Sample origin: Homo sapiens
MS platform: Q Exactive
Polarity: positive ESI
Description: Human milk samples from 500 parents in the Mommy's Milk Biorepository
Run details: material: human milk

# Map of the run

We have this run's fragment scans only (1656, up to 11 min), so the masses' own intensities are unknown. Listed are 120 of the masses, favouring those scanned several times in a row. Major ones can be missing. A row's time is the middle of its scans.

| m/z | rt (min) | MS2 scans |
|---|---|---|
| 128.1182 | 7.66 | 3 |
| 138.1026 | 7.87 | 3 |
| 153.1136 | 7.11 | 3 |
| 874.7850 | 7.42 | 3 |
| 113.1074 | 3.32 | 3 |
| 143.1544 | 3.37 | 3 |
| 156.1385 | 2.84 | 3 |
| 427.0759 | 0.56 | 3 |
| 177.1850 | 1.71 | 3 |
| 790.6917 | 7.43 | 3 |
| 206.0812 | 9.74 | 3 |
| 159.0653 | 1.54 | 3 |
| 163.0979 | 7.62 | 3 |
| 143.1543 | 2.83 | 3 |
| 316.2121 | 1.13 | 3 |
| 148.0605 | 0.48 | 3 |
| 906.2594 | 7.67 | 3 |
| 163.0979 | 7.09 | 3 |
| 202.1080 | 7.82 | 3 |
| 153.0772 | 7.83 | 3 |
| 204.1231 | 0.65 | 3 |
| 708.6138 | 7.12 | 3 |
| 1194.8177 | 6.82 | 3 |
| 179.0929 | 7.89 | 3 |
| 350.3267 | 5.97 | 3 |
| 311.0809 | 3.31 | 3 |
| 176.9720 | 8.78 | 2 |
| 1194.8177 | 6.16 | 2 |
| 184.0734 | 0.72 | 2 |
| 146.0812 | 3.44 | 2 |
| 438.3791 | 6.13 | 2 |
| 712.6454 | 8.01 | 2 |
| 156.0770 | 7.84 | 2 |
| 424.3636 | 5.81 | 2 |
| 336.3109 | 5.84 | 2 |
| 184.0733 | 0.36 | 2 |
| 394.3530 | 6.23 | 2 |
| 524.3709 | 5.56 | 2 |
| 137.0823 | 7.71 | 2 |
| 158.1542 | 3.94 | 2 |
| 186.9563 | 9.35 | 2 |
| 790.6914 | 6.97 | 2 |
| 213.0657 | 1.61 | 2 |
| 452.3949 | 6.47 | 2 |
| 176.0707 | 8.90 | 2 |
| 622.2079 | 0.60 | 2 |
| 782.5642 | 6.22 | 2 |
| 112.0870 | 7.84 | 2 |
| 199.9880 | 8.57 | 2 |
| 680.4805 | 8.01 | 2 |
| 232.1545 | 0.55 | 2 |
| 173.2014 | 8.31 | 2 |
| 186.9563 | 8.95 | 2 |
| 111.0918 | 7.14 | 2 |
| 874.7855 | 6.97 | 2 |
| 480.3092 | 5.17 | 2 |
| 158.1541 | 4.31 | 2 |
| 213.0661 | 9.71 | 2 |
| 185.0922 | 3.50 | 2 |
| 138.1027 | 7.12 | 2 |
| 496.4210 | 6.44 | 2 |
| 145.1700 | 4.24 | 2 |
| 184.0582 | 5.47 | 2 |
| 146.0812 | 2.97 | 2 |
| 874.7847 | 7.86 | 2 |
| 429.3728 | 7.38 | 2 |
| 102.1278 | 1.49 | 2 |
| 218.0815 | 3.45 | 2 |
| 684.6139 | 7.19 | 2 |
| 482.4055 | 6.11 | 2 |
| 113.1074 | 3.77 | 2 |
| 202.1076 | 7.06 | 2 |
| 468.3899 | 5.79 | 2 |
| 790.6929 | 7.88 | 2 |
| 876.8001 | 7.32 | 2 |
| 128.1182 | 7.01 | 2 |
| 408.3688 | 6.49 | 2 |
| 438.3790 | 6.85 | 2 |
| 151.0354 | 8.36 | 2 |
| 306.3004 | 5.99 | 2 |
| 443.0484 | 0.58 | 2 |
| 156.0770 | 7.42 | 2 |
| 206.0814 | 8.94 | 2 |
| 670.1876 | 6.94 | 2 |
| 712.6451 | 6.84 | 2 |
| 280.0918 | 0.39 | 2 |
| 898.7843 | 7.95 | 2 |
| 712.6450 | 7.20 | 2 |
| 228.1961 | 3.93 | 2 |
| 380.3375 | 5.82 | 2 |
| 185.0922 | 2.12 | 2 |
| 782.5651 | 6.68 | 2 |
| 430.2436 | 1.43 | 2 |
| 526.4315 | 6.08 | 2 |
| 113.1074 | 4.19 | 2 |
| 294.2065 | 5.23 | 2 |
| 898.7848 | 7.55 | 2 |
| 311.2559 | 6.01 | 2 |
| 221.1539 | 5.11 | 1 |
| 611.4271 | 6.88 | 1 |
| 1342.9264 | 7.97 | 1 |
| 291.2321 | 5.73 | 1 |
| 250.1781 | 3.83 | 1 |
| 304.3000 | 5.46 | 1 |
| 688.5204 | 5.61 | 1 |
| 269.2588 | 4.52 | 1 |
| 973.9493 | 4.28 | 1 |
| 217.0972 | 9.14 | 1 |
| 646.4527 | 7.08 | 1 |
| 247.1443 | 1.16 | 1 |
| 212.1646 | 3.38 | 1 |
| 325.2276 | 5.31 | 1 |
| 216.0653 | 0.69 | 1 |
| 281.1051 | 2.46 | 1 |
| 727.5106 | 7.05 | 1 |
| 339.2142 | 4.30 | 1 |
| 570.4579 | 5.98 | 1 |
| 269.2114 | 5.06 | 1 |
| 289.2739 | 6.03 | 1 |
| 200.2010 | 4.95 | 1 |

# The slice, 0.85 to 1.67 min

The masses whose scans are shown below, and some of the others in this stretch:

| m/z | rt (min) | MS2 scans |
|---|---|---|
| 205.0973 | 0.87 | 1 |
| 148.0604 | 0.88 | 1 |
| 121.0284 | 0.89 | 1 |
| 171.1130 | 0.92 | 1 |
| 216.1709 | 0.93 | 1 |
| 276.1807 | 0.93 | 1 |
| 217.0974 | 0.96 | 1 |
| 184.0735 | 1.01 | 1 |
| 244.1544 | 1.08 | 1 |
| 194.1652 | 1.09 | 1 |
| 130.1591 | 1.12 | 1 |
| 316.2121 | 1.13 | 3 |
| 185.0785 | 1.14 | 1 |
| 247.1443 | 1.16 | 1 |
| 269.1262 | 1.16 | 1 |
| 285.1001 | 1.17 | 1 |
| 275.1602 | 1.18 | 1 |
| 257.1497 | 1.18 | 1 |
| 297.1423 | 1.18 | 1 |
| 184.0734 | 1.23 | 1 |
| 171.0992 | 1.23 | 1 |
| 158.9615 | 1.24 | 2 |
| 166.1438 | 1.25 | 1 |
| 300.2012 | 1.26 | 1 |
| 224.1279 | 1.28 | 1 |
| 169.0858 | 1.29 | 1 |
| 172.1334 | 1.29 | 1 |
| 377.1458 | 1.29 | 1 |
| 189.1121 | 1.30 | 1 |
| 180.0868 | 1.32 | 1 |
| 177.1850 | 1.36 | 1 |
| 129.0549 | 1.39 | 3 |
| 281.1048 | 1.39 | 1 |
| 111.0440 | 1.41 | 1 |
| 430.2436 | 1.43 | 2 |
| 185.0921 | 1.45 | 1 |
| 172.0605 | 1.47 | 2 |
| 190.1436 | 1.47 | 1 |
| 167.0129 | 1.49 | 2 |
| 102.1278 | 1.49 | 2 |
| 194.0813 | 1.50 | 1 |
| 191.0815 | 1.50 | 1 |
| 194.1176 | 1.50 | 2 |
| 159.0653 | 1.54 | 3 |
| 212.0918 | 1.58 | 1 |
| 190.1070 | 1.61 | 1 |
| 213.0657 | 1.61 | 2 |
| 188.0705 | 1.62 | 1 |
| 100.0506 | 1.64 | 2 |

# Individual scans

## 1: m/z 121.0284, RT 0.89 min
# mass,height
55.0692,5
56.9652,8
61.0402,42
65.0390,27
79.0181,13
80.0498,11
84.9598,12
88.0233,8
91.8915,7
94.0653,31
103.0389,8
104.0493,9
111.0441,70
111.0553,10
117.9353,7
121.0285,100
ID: Ion formula C7H5O2+; adduct and structure open. Another ion of the same compound would help confirm this.

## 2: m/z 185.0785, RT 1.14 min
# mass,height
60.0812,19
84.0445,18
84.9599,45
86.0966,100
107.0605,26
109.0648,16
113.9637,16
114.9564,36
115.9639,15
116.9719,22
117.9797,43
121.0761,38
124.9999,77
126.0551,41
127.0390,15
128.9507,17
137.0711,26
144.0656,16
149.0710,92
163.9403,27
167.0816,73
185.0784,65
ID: Low-mass fragments fit 144.0656 C6H10NO3+, 137.0711 C7H9N2O+, 127.0390 C6H7O3+, 126.0551 C6H8NO2+, 121.0761 C7H9N2+, 107.0605 C6H7N2+.

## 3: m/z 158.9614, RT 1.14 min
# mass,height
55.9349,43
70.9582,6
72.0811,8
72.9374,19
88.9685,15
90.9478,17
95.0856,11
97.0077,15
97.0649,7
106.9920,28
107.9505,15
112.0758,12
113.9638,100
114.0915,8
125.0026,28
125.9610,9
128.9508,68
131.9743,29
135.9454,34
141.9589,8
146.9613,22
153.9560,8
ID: Likely salt cluster ion.

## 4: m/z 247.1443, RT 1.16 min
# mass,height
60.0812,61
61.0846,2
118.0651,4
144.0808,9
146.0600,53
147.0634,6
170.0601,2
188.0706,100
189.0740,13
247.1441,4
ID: Putatively Hypaphorine (C14H18N2O2, [M+H]+): C[N+](C)(C)C(Cc1c[nH]c2ccccc12)C(=O)[O-]. (Organic acids and derivatives > Carboxylic acids and derivatives).
Assigned peaks: 247.1441 C14H19N2O2+ precursor | 188.0706 C11H10NO2+ (loss of C3H9N) | 170.0601 C11H8NO+ | 146.0600 C9H8NO+ | 144.0808 C10H10N+ | 118.0651 C8H8N+ | 60.0812 C3H10N+ protonated trimethylamine

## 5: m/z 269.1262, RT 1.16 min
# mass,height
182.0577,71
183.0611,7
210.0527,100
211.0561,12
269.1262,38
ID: Appears at about the same time as scan 4, and together they fit one molecule, C14H18N2O2, as [M+H]+ there and [M+Na]+ here. [M+Na]+ of C14H18N2O2, probably Hypaphorine, C[N+](C)(C)C(Cc1c[nH]c2ccccc12)C(=O)O.
Assigned peaks: 269.1262 C14H18N2NaO2+ precursor | 210.0527 C11H9NNaO2+ (loss of C3H9N) | 182.0577 C10H9NNaO+ (loss of C4H9NO)
Ranked candidates: Hypaphorine, C[N+](C)(C)C(Cc1c[nH]c2ccccc12)C(=O)O as [M+Na]+ (0.81) | 3-(1H-indol-3-yl)-2-(propylamino)propanoic acid, CCCNC(Cc1c[nH]c2ccccc12)C(=O)O as [M+Na]+ (0.07) | not listed (0.12)

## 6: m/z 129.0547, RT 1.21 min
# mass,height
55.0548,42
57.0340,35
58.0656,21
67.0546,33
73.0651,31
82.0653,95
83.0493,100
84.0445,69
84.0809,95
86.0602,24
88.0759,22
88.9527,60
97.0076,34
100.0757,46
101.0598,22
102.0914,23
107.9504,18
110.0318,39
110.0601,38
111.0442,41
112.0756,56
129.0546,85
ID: Neutral losses: H2O to 111.0442, CO to 101.0598, CH2O2 to 83.0493, C2H2O3 to 55.0548. Low-mass fragments fit 111.0442 C6H7O2+, 101.0598 C5H9O2+, 84.0445 C4H6NO+, 83.0493 C5H7O+, 73.0651 C4H9O+, 67.0546 C5H7+, 57.0340 C3H5O+.

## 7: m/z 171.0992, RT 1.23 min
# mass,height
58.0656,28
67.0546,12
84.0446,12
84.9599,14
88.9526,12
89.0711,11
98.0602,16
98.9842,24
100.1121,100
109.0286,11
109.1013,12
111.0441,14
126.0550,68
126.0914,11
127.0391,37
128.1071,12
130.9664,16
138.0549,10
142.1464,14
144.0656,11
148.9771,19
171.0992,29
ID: Ion formula C7H16NaO3+; adduct and structure open. Another ion of the same compound would help confirm this. Much of the strong signal is not assigned to this ion.

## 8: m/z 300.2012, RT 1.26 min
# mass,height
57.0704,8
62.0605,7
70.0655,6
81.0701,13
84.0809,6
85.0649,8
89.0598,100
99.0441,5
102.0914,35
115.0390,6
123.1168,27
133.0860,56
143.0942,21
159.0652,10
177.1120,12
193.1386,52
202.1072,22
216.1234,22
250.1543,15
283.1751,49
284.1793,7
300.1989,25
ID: Best ion formula, uncertain: C12H30NO7+. A better scan would help confirm this.
Assigned peaks: 300.1989 C12H30NO7+ precursor | 283.1751 C12H27O7+ (loss of NH3) | 216.1234 C10H18NO4+ | 202.1072 C9H16NO4+ | 159.0652 C7H11O4+ | 133.0860 C6H13O3+ | 123.1168 C9H15+ | 115.0390 C5H7O3+ | 99.0441 C5H7O2+ | 89.0598 C4H9O2+ | 85.0649 C5H9O+ | 81.0701 C6H9+ | 57.0704 C4H9+

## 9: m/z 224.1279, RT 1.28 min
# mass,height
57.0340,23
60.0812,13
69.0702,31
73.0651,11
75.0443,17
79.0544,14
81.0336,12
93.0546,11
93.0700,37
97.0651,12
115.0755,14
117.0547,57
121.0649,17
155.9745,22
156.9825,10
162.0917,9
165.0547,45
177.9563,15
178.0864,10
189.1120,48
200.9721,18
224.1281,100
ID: Ion formula C12H18NO3+; adduct and structure open. A better scan would help confirm this.
Assigned peaks: 224.1281 C12H18NO3+ precursor | 178.0864 C10H12NO2+ (loss of C2H6O) | 165.0547 C9H9O3+ (loss of C3H9N) | 162.0917 C10H12NO+ (loss of C2H6O2) | 121.0649 C8H9O+ | 117.0547 C5H9O3+ | 115.0755 C6H11O2+ | 97.0651 C6H9O+ | 93.0700 C7H9+ | 93.0546 C3H9O3+ | 81.0336 C5H5O+ | 79.0544 C6H7+ | 75.0443 C3H7O2+ | 73.0651 C4H9O+ | 69.0702 C5H9+ | 60.0812 C3H10N+ | 57.0340 C3H5O+

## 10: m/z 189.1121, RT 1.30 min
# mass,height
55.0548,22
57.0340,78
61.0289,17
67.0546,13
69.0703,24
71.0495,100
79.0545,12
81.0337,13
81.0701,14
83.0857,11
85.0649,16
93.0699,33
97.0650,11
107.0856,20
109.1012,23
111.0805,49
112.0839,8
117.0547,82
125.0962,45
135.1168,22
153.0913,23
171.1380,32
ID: C9H17O4+; most likely C9H16O4 as [M+H]+. No structure assigned.
Assigned peaks: 153.0913 C9H13O2+ (loss of 2 H2O) | 125.0962 C8H13O+ (loss of CH2O2 + H2O) | 117.0547 C5H9O3+ (loss of C4H8O) | 111.0805 C7H11O+ (loss of C2H6O3) | 109.1012 C8H13+ (loss of CH4O4) | 107.0856 C8H11+ | 97.0650 C6H9O+ (loss of C3H8O3) | 93.0699 C7H9+ | 85.0649 C5H9O+ | 83.0857 C6H11+ | 81.0701 C6H9+ | 81.0337 C5H5O+ | 79.0545 C6H7+ | 71.0495 C4H7O+ | 69.0703 C5H9+ | 67.0546 C5H7+ | 61.0289 C2H5O2+ | 57.0340 C3H5O+ | 55.0548 C4H7+

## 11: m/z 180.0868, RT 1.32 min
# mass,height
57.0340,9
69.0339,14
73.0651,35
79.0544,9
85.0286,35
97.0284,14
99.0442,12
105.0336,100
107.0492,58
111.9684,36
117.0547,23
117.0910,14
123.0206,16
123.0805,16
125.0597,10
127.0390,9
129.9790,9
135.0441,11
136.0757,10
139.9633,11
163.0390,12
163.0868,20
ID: Best ion formula, uncertain: C6H14NO5+. Much of the strong signal is not assigned to this ion.

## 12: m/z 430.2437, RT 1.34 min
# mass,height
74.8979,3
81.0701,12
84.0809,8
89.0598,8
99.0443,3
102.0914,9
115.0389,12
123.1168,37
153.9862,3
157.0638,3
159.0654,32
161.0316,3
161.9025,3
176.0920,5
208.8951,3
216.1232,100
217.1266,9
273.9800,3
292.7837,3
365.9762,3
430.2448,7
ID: [M+H]+ of C21H35NO8, probably COC(=O)CCC(=O)OCCN1C(C)(C)CC(OC(=O)CCC(=O)OC)CC1(C)C. Class: Carboxylic acids and derivatives.
Assigned peaks: 430.2448 C21H36NO8+ precursor | 216.1232 C10H18NO4+ | 176.0920 C7H14NO4+ | 159.0654 C7H11O4+ | 123.1168 C9H15+ | 115.0389 C5H7O3+ | 102.0914 C5H12NO+ | 89.0598 C4H9O2+ | 84.0809 C5H10N+ tetrahydropyridinium (piperidine type) | 81.0701 C6H9+
Ranked candidates for C21H35NO8 [M+H]+: COC(=O)CCC(=O)OCCN1C(C)(C)CC(OC(=O)CCC(=O)OC)CC1(C)C (0.77) | not listed (0.23)

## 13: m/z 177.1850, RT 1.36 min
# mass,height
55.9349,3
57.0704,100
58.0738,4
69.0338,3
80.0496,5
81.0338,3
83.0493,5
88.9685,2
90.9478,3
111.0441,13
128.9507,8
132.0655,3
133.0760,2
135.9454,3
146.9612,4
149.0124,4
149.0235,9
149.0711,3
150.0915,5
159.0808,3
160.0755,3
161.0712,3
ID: Best ion formula, uncertain: C10H25O2+.
Assigned peaks: 57.0704 C4H9+

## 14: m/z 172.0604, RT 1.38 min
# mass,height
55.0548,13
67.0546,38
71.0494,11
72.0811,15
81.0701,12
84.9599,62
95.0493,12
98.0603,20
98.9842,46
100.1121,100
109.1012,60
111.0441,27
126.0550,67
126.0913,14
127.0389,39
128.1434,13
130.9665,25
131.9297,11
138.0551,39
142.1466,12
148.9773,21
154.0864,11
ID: Ion formula C7H10NO4+; adduct and structure open. A better scan would help confirm this. Much of the strong signal is not assigned to this ion.

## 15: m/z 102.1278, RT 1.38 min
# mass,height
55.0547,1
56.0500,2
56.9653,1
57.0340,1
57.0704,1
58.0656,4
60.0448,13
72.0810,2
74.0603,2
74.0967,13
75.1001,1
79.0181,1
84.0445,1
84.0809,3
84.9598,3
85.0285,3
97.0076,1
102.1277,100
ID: C6H16N+; most likely C6H15N as [M+H]+. No structure assigned.

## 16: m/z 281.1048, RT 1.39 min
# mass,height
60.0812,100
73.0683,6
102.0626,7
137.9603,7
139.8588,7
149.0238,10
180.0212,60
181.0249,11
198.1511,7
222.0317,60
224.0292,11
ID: C14H18ClN2O2+; most likely C14H18ClN2O2 as [M]+. No structure assigned.
Assigned peaks: 222.0317 C11H9ClNO2+ (loss of C3H9N) | 180.0212 C9H7ClNO+ | 60.0812 C3H10N+
Ranked candidates for C14H18ClN2O2 [M]+: C[N+](C)(C)C(Cc1c[nH]c2ccc(Cl)cc12)C(=O)O (in silico) (0.07) | C[N+](C)(C)C(Cc1c[nH]c2c(Cl)cccc12)C(=O)O (in silico) (0.05) | not listed (0.88)

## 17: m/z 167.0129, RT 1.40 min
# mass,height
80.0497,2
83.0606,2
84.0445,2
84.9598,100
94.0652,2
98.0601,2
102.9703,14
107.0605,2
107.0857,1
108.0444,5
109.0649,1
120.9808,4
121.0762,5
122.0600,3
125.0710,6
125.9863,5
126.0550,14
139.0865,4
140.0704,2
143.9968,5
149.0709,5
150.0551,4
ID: Likely calcium adduct ion: CaC5H7N2O2+.

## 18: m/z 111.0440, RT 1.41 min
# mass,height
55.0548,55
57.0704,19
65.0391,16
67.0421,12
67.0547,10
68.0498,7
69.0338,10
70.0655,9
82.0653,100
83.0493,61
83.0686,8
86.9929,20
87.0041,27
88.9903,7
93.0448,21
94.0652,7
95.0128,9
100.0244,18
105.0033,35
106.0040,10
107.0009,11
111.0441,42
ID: C6H7O2+; most likely C6H6O2 as [M+H]+. No structure assigned.

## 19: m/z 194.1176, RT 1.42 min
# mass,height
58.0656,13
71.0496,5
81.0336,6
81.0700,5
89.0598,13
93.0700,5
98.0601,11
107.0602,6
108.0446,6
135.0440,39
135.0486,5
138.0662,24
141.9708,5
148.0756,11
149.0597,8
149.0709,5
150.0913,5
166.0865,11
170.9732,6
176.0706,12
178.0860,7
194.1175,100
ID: C11H16NO2+; most likely C11H15NO2 as [M+H]+. No structure assigned.
Assigned peaks: 194.1175 C11H16NO2+ precursor | 178.0860 C10H12NO2+ (loss of CH4) | 166.0865 C9H12NO2+ (loss of C2H4) | 150.0913 C9H12NO+ (loss of C2H4O) | 149.0597 C9H9O2+ (loss of C2H7N) | 148.0756 C9H10NO+ (loss of C2H6O) | 135.0440 C8H7O2+ (loss of C3H9N) | 108.0446 C6H6NO+ (loss of C5H10O) | 98.0601 C5H8NO+ (loss of C6H8O) | 93.0700 C7H9+ | 81.0700 C6H9+ | 81.0336 C5H5O+ | 71.0496 C4H7O+ | 58.0656 C3H8N+
Ranked candidates for C11H15NO2 [M+H]+: 3,4-Methylenedioxy-N-methylamphetamine (MDMA), CNC(C)Cc1ccc2c(c1)OCO2 (0.20) | 1,3-Benzodioxolylbutanamine, CCC(N)Cc1ccc2c(c1)OCO2 (0.06) | 4-[2-(prop-2-enylamino)ethyl]benzene-1,2-diol, C=CCNCCc1ccc(O)c(O)c1 (0.03) | not listed (0.71)

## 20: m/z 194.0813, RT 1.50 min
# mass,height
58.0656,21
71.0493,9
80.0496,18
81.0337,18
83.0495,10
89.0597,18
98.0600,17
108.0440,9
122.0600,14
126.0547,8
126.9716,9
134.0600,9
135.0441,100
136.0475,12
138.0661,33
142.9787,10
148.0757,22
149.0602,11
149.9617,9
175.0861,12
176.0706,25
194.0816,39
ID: C10H12NO3+; most likely C10H11NO3 as [M+H]+. No structure assigned.
Assigned peaks: 194.0816 C10H12NO3+ precursor | 176.0706 C10H10NO2+ (loss of H2O) | 149.0602 C9H9O2+ (loss of CH3NO) | 148.0757 C9H10NO+ (loss of CH2O2) | 135.0441 C8H7O2+ (loss of C2H5NO) | 134.0600 C8H8NO+ (loss of C2H4O2) | 126.0547 C6H8NO2+ (loss of C4H4O) | 122.0600 C7H8NO+ (loss of C3H4O2) | 108.0440 C6H6NO+ (loss of C4H6O2) | 98.0600 C5H8NO+ (loss of C5H4O2) | 89.0597 C4H9O2+ | 83.0495 C5H7O+ | 81.0337 C5H5O+ | 80.0496 C5H6N+ | 71.0493 C4H7O+ | 58.0656 C3H8N+

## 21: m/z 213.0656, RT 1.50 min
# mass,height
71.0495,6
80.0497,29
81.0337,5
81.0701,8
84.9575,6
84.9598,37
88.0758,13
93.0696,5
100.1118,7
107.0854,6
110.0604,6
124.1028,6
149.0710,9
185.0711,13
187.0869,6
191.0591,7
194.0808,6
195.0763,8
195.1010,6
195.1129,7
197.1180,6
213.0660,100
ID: Ion formula C12H9N2O2+; adduct and structure open. A better scan would help confirm this.

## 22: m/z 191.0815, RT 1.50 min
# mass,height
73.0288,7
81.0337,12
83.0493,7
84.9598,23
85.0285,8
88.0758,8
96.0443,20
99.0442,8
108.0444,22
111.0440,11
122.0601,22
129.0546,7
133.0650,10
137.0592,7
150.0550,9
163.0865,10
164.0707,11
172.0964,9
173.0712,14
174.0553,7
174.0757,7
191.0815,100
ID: Ion formula C10H11N2O2+; adduct and structure open.
Assigned peaks: 191.0815 C10H11N2O2+ precursor | 174.0553 C10H8NO2+ (loss of NH3) | 173.0712 C10H9N2O+ (loss of H2O) | 164.0707 C9H10NO2+ (loss of HCN) | 163.0865 C9H11N2O+ (loss of CO) | 150.0550 C8H8NO2+ (loss of C2H3N) | 137.0592 C8H9O2+ (loss of C2H2N2) | 133.0650 C9H9O+ (loss of CH2N2O) | 122.0601 C7H8NO+ (loss of C3H3NO) | 111.0440 C6H7O2+ (loss of C4H4N2) | 108.0444 C6H6NO+ (loss of C4H5NO) | 99.0442 C5H7O2+ (loss of C5H4N2) | 96.0443 C5H6NO+ (loss of C5H5NO) | 85.0285 C4H5O2+ | 83.0493 C5H7O+ | 81.0337 C5H5O+ | 73.0288 C3H5O2+

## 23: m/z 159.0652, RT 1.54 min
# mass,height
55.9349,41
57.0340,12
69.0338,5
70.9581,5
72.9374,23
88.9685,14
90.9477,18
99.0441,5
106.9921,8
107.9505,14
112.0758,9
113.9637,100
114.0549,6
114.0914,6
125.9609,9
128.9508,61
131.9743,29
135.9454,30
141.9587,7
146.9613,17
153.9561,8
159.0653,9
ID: Ion formula C7H11O4+; adduct and structure open. Possibly formed in the source. Much of the strong signal is not assigned to this ion.

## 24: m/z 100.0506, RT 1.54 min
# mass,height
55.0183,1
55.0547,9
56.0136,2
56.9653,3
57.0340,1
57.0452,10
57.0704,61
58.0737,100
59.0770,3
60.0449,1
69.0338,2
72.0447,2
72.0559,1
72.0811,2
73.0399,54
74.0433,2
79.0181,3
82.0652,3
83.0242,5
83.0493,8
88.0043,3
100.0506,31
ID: C3H6N3O+; most likely C3H5N3O as [M+H]+. No structure assigned. Much of the strong signal is not assigned to this ion.

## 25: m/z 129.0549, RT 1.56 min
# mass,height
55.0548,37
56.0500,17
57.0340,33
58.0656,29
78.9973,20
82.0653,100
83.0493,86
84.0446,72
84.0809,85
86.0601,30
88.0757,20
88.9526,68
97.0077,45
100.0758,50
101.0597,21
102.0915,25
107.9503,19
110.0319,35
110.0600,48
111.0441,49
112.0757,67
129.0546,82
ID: Neutral losses: H2O to 111.0441, CO to 101.0597, CH2O2 to 83.0493, C2H2O3 to 55.0548. Low-mass fragments fit 111.0441 C6H7O2+, 101.0597 C5H9O2+, 84.0446 C4H6NO+, 83.0493 C5H7O+, 56.0500 C3H6N+.

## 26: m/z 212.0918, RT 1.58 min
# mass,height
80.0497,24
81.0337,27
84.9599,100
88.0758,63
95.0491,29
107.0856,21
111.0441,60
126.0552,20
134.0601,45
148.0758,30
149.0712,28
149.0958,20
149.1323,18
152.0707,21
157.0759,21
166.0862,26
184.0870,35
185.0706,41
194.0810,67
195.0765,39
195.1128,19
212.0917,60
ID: Neutral losses: H2O to 194.0810, CH2O2 to 166.0862, CH2O2 + H2O to 148.0758, C5H8O4 to 80.0497. Low-mass fragments fit 157.0759 C10H9N2+, 152.0707 C8H10NO2+, 149.0958 C10H13O+, 126.0552 C6H8NO2+, 111.0441 C6H7O2+, 107.0856 C8H11+, 95.0491 C6H7O+, 88.0758 C4H10NO+, 81.0337 C5H5O+, 80.0497 C5H6N+.

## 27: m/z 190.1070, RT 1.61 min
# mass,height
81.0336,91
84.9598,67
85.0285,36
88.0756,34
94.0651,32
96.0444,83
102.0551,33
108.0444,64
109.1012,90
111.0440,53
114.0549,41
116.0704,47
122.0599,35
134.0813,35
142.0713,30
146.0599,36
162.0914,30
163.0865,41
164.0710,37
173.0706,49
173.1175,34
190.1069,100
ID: Best ion formula, uncertain: C8H16NO4+. A better scan would help confirm this.

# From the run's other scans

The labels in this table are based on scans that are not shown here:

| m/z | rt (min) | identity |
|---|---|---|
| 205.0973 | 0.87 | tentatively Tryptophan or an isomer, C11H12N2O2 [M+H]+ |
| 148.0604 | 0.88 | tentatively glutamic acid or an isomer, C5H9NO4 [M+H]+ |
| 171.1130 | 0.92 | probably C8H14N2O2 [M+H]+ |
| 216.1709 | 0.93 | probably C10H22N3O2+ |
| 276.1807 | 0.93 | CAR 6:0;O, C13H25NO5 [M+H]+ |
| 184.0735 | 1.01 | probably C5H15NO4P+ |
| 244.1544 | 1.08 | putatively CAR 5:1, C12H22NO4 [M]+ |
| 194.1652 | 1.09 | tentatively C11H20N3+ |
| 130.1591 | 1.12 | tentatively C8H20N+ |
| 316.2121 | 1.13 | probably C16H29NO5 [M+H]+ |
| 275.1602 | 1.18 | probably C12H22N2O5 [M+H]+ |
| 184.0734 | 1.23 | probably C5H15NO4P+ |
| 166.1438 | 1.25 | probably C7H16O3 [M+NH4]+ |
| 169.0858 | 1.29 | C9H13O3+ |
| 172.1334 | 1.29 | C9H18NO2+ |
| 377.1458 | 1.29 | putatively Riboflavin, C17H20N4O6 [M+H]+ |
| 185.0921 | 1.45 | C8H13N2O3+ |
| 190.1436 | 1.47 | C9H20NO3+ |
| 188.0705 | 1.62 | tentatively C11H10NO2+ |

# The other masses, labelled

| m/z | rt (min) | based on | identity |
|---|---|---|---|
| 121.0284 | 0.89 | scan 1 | probably C7H5O2+ |
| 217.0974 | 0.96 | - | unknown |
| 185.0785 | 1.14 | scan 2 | unknown |
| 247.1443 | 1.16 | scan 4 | putatively Hypaphorine, C14H18N2O2 [M+H]+ |
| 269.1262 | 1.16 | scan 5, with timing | probably [M+Na]+ of the molecule that gives 247.1443 (putatively Hypaphorine) |
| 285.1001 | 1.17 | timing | probably [M+K]+ of the molecule that gives 247.1443 (putatively Hypaphorine) |
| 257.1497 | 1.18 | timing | probably [M+H-H2O]+ of the molecule that gives 275.1602 (C12H22N2O5) |
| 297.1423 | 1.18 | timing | probably [M+Na]+ of the molecule that gives 275.1602 (C12H22N2O5) |
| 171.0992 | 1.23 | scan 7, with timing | probably [M+Na]+ of the molecule that gives 166.1438 (C7H16O3) |
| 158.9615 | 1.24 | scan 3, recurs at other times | probably a salt cluster ion (perhaps background, or a peak's tail) |
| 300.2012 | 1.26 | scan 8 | tentatively C12H30NO7+ |
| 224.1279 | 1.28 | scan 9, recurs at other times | probably C12H18NO3+ (perhaps background, or a peak's tail) |
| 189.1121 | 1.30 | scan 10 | probably C9H16O4 [M+H]+ |
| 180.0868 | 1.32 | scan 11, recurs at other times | tentatively C6H14NO5+ (the spectrum may be mixed) (perhaps background, or a peak's tail) |
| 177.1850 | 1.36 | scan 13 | tentatively C10H25O2+ |
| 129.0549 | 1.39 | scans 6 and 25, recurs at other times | unknown (perhaps background, or a peak's tail) |
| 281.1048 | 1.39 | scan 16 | probably C14H18ClN2O2 [M]+ |
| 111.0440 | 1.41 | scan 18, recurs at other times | probably C6H6O2 [M+H]+ (perhaps background, or a peak's tail) |
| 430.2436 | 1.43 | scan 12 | likely COC(=O)CCC(=O)OCCN1C(C)(C)CC(OC(=O)CCC(=O)OC)CC1(C)C, C21H35NO8 [M+H]+, usually a lab contaminant |
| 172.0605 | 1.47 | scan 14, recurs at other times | probably C7H10NO4+ (the spectrum may be mixed) (perhaps background, or a peak's tail) |
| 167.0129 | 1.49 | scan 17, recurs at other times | probably a calcium adduct ion (perhaps background, or a peak's tail) |
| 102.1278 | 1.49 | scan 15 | probably C6H15N [M+H]+ |
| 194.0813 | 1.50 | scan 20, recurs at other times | probably C10H11NO3 [M+H]+ (perhaps background, or a peak's tail) |
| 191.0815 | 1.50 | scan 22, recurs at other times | C10H11N2O2+ (perhaps background, or a peak's tail) |
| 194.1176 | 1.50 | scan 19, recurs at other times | probably C11H15NO2 [M+H]+ (perhaps background, or a peak's tail) |
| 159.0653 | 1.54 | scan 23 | probably C7H11O4+ (the spectrum may be mixed) |
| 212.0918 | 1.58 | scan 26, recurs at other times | unknown (perhaps background, or a peak's tail) |
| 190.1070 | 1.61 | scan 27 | tentatively C8H16NO4+ |
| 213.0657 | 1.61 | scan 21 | probably C12H9N2O2+ |
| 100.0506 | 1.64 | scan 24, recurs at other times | probably C3H5N3O [M+H]+ (the spectrum may be mixed) (perhaps background, or a peak's tail) |

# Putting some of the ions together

- At 1.16 min, 3 masses probably come from one molecule, putatively Hypaphorine (C14H18N2O2): 247.1443 [M+H]+, 269.1262 [M+Na]+ and 285.1001 [M+K]+.
- At 1.18 min, 3 masses probably come from one molecule, C12H22N2O5: 275.1602 [M+H]+, 297.1423 [M+Na]+ and 257.1497 [M+H-H2O]+.
- At 1.25 min, 2 masses probably come from one molecule, C7H16O3: 166.1438 [M+NH4]+ and 171.0992 [M+Na]+.